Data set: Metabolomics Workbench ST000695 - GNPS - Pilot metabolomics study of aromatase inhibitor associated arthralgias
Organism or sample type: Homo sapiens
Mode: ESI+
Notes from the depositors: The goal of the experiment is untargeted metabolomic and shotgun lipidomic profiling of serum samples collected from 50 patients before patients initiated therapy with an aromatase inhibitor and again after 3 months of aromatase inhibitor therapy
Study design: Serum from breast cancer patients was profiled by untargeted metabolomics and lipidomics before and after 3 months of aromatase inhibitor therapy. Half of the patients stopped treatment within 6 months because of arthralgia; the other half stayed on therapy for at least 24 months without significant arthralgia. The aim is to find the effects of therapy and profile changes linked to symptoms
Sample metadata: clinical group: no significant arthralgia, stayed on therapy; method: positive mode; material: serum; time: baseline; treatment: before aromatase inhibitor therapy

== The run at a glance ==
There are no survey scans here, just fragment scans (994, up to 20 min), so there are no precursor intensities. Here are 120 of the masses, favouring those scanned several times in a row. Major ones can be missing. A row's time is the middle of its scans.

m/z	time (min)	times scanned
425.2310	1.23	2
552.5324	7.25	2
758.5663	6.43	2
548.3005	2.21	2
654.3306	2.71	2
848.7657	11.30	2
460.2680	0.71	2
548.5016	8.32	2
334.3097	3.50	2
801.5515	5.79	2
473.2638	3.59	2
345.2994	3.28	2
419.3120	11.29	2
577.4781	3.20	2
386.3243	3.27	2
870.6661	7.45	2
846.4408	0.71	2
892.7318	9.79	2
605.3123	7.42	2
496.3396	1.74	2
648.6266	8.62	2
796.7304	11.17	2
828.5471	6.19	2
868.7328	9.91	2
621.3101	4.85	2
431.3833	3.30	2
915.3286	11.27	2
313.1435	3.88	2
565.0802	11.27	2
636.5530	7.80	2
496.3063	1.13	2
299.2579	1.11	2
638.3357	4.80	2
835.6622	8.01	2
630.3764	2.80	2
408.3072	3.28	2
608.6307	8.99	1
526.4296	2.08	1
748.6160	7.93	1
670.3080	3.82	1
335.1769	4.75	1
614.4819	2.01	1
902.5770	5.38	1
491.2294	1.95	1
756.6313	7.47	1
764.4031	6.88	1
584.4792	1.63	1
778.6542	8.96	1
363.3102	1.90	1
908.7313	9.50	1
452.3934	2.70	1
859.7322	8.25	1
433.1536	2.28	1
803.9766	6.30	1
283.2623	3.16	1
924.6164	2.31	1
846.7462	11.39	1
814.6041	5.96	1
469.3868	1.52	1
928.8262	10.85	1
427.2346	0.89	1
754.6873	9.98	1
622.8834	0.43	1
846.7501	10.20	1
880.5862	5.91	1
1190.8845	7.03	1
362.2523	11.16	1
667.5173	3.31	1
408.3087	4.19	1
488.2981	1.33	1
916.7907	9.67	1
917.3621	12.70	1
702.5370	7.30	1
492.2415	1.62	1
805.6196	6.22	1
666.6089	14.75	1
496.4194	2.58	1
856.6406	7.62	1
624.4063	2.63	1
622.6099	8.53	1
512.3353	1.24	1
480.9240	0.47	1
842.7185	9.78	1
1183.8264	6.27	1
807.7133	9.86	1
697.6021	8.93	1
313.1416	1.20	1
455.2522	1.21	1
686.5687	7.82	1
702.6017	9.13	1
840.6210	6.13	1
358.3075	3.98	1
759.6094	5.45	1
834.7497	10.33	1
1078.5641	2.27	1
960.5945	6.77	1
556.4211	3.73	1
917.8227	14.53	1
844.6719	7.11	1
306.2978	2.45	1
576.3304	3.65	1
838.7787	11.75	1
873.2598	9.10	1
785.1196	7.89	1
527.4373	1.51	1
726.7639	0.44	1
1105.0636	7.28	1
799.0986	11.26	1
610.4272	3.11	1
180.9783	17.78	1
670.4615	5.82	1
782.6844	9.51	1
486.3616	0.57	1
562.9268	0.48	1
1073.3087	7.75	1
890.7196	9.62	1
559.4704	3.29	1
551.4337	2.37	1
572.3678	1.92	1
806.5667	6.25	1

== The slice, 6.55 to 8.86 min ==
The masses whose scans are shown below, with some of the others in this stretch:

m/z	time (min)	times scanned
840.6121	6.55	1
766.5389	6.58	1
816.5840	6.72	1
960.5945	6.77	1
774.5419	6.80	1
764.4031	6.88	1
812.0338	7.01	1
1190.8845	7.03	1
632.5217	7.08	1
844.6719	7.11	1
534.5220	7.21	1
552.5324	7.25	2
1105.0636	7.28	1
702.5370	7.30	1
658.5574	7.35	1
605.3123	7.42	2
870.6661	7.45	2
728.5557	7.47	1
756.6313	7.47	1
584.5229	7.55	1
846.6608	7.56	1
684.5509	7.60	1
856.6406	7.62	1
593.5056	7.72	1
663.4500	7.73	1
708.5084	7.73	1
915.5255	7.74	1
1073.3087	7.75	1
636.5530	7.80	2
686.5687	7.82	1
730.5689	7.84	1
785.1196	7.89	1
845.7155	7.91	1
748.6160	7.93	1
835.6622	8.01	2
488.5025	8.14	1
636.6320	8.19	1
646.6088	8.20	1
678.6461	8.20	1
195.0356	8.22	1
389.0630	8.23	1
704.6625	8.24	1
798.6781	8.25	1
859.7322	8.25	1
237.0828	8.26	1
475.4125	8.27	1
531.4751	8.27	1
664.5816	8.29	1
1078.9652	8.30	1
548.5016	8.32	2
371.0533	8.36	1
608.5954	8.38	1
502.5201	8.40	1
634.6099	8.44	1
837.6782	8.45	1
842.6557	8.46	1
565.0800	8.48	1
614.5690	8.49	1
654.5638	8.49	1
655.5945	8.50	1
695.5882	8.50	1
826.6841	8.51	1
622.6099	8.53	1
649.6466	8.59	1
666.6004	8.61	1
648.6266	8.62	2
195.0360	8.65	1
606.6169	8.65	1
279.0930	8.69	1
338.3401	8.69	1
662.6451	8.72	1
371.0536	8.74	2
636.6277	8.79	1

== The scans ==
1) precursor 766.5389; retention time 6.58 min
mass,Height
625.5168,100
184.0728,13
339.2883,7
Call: Ion formula C43H77NO8P+; adduct and structure open.

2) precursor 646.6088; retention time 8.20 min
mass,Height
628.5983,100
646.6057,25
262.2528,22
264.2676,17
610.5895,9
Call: Ion formula C42H80NO3+; adduct and structure open.

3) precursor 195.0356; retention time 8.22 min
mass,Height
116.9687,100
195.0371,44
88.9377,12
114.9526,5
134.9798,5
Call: Reads as inorganic or metal-containing ion. Estimated probability 0.80.

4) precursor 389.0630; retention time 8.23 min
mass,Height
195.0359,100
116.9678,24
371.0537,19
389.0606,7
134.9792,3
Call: The ion at 195.0359 would be the monomer if this is a proton-bound dimer. Neutral losses: H2O to 371.0537.

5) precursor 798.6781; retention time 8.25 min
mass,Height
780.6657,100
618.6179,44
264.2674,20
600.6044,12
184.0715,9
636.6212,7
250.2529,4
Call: Ion formula C47H92NO8+; adduct and structure open.

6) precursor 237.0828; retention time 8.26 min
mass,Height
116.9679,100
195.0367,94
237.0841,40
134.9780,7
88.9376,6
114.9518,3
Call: Reads as inorganic or metal-containing ion. Estimated probability 0.93.

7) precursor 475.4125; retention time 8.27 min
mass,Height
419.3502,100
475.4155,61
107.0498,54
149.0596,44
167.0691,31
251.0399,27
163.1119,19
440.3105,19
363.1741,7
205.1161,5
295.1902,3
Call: [M+H]+ of C31H54O3; a weak lead is octadecyl 3-(3-tert-butyl-4-hydroxyphenyl)propanoate, CCCCCCCCCCCCCCCCCCOC(=O)CCc1ccc(O)c(C(C)(C)C)c1 or something close to it. Estimated probability 0.57. Likely class: Fatty Acyls.
Peaks: 475.4155 = C31H55O3+ precursor; 419.3502 = C27H47O3+; 167.0691 = C9H11O3+; 163.1119 = C11H15O+; 149.0596 = C9H9O2+; 107.0498 = C7H7O+

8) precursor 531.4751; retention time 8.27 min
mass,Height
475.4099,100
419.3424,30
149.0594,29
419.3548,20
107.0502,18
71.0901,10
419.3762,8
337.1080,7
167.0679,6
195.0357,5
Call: Ion formula C35H63O3+; adduct and structure open. This ion alone may not settle the call.

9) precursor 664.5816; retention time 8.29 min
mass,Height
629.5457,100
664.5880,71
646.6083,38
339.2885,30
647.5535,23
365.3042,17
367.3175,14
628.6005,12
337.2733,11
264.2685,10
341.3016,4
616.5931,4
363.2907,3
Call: Ion formula C41H78NO5+; adduct and structure open. A better scan would help confirm this.

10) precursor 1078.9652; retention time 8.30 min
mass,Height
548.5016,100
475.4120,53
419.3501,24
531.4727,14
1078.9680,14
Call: Best ion formula, uncertain: C70H128NO6+. This ion alone may not settle the call. Some main peaks are unassigned, so the spectrum may be mixed.

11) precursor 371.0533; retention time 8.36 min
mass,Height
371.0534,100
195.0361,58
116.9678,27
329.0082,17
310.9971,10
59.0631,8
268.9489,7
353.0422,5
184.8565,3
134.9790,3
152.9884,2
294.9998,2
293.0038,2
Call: Reads as metal adduct ion. Estimated probability 0.78.

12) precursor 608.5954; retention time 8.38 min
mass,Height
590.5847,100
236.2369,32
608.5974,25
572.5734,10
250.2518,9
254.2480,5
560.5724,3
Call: A weak lead: Cer 39:1;O2, C39H77NO3, [M+H]+. Estimated probability 0.62.
Peaks: 608.5974 = C39H78NO3+ precursor; 590.5847 = C39H76NO2+; 572.5734 = C39H74NO+; 254.2480 = C16H32NO+; 250.2518 = C17H32N+; 236.2369 = C16H30N+

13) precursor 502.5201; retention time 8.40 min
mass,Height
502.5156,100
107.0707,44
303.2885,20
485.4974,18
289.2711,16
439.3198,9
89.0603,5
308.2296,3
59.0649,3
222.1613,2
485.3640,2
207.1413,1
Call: Best ion formula, uncertain: C31H68NO3+. A better scan would help confirm this. Estimated probability 0.67.
Peaks: 502.5156 = C31H68NO3+ precursor; 303.2885 = C18H39O3+; 107.0707 = C4H11O3+

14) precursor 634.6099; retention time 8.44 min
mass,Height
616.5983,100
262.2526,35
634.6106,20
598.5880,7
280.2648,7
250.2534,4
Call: Ion formula C41H80NO3+; adduct and structure open. A better scan would help confirm this.

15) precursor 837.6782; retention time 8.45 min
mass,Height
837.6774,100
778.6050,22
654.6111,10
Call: Likely the lipid SM 42:1;O2 (C47H95N2O6P, [M+Na]+). Estimated probability 0.86.
Peaks: 837.6774 = C47H95N2NaO6P+ precursor; 778.6050 = C44H86NNaO6P+

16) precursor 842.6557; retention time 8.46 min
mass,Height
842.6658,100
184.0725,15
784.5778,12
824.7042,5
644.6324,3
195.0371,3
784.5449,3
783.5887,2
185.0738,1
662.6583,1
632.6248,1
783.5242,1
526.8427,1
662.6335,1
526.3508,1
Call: [M+H]+ of PC 40:2, C48H92NO8P.

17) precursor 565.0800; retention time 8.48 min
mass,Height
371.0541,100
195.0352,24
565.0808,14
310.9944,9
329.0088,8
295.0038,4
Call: No confident match or formula.

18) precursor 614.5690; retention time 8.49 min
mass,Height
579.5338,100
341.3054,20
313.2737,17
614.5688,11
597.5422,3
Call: Ion C37H76NO5+, likely [M+NH4]+ of C37H72O5; structure open. Estimated probability 0.90. Likely class: Glycerolipids.
Peaks: 614.5688 = C37H76NO5+ precursor; 579.5338 = C37H71O4+; 341.3054 = C21H41O3+; 313.2737 = C19H37O3+

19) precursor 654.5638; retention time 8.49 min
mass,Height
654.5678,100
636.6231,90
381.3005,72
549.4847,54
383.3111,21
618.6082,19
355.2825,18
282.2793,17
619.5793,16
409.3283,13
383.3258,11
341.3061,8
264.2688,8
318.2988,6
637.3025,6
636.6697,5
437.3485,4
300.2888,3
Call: Best ion formula, uncertain: C39H76NO6+.

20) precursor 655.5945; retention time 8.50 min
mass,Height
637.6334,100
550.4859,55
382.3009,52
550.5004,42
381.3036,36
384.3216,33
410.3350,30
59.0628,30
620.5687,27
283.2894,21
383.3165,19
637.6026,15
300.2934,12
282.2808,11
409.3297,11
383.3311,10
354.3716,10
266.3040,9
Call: Ion formula C39H79N2O5+; adduct and structure open. This ion alone may not settle the call.

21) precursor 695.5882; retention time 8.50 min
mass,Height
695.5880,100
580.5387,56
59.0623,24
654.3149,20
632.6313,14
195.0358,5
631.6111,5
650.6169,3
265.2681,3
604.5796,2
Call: Best ion formula, uncertain: C41H79N2O6+. This ion alone may not settle the call.

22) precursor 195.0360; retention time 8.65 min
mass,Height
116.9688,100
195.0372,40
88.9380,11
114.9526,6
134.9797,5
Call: Reads as inorganic or metal-containing ion. Estimated probability 0.80.

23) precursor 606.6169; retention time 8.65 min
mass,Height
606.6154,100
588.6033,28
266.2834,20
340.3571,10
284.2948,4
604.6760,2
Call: Ion formula C40H80NO2+; adduct and structure open. Estimated probability 1.00. Likely class: Sphingolipids.
Candidates for C40H79NO2 [M+H]+, with the chance of each: 0.43 N-[(E,2S,3R)-3-hydroxyoctadec-4-en-2-yl]docosanamide, CCCCCCCCCCCCCC=CC(O)C(C)NC(=O)CCCCCCCCCCCCCCCCCCCCC; 0.03 CCCCCCCCCCCCCC=CC(O)CCNC(=O)CCCCCCCCCCCCCCCCCCCCC (in silico); 0.03 CCCCCCCCCCCCCC=CCC(CO)NC(=O)CCCCCCCCCCCCCCCCCCCCC (in silico); 0.51 something else
Peaks: 606.6154 = C40H80NO2+ precursor; 340.3571 = C22H46NO+; 284.2948 = C18H38NO+; 266.2834 = C18H36N+

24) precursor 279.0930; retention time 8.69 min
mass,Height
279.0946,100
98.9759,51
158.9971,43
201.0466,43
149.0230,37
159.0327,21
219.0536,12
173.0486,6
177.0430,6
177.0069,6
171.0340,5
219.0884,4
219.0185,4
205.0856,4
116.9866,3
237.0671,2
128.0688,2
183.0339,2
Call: Ion formula C18H16OP+; adduct and structure open. Some main peaks are unassigned, so the spectrum may be mixed.

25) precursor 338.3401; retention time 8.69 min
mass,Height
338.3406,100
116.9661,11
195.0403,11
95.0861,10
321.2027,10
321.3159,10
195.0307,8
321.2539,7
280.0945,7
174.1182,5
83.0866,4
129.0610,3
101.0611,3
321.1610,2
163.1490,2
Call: Best ion formula, uncertain: C22H44NO+. A better scan would help confirm this.

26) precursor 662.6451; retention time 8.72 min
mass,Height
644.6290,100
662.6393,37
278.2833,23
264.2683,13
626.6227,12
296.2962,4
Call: Ion formula C43H84NO3+; adduct and structure open.

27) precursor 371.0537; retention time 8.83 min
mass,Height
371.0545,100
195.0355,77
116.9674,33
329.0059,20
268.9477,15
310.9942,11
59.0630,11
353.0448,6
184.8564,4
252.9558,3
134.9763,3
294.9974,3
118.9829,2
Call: Reads as metal adduct ion. A better scan would help confirm this. Estimated probability 0.70.

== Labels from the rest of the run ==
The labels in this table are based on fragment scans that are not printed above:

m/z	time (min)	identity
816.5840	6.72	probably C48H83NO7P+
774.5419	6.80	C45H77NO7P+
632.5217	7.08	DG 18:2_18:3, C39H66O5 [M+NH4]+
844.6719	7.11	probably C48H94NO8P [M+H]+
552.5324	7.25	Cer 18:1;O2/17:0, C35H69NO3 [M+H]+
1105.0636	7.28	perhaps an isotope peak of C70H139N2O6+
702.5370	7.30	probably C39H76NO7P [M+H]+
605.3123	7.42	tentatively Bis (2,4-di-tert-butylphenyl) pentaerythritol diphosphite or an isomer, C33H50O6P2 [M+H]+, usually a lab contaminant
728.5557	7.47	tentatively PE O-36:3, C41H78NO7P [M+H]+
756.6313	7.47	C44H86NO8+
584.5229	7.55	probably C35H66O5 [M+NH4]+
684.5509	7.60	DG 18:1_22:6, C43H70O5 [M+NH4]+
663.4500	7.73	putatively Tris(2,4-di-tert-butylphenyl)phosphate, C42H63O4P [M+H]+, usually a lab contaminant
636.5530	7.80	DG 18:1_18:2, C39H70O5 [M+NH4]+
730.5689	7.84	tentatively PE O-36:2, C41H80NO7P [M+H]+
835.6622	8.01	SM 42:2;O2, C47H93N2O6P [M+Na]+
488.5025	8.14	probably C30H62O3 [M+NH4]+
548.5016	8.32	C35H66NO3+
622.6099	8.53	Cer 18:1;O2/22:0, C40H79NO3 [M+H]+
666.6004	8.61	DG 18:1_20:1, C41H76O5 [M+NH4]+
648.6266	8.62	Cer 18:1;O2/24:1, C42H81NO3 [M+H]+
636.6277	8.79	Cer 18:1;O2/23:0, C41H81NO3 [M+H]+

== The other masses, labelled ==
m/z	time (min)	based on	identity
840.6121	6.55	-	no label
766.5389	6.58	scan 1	probably C43H77NO8P+
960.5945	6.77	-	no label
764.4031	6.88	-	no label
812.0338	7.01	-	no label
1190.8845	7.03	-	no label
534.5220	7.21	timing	probably [M+H-H2O]+ of the molecule that gives 552.5324 (Cer 18:1;O2/17:0)
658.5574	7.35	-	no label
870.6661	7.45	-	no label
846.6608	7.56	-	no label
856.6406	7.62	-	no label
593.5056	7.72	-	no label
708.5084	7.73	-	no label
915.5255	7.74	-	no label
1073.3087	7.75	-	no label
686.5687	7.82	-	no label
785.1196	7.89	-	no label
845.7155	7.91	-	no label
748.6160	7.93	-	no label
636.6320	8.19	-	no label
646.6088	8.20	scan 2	probably C42H80NO3+
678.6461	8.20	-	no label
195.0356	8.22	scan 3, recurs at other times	probably an inorganic or metal-containing ion (perhaps background, or a peak's tail)
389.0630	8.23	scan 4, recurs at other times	no label (perhaps background, or a peak's tail)
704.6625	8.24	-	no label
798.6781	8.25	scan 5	probably C47H92NO8+
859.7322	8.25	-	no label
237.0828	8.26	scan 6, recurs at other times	probably an inorganic or metal-containing ion (perhaps background, or a peak's tail)
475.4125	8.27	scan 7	tentatively octadecyl 3-(3-tert-butyl-4-hydroxyphenyl)propanoate or an isomer, C31H54O3 [M+H]+, usually a lab contaminant
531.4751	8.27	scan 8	probably C35H63O3+
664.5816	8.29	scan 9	probably C41H78NO5+
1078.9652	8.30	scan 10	tentatively C70H128NO6+ (the spectrum may be mixed)
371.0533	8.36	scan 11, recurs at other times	probably a metal adduct ion (perhaps background, or a peak's tail)
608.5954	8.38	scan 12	tentatively Cer 39:1;O2, C39H77NO3 [M+H]+
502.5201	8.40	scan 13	tentatively C31H68NO3+
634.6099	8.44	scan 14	probably C41H80NO3+
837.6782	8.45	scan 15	likely SM 42:1;O2, C47H95N2O6P [M+Na]+
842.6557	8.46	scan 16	likely PC 40:2, C48H92NO8P [M+H]+
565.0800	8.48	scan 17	no label
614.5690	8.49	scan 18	probably C37H72O5 [M+NH4]+
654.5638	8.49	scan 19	tentatively C39H76NO6+
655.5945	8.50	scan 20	probably C39H79N2O5+
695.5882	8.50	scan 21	tentatively C41H79N2O6+
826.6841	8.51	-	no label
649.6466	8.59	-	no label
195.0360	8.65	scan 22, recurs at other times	probably an inorganic or metal-containing ion (perhaps background, or a peak's tail)
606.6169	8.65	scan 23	C40H80NO2+
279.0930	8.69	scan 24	probably C18H16OP+ (the spectrum may be mixed)
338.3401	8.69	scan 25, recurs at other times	tentatively C22H44NO+ (perhaps background, or a peak's tail)
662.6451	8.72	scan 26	probably C43H84NO3+
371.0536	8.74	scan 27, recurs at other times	probably a metal adduct ion (perhaps background, or a peak's tail)

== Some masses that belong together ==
- At 7.25 min, 2 masses probably come from one molecule, Cer 18:1;O2/17:0 (C35H69NO3): 552.5324 [M+H]+ and 534.5220 [M+H-H2O]+.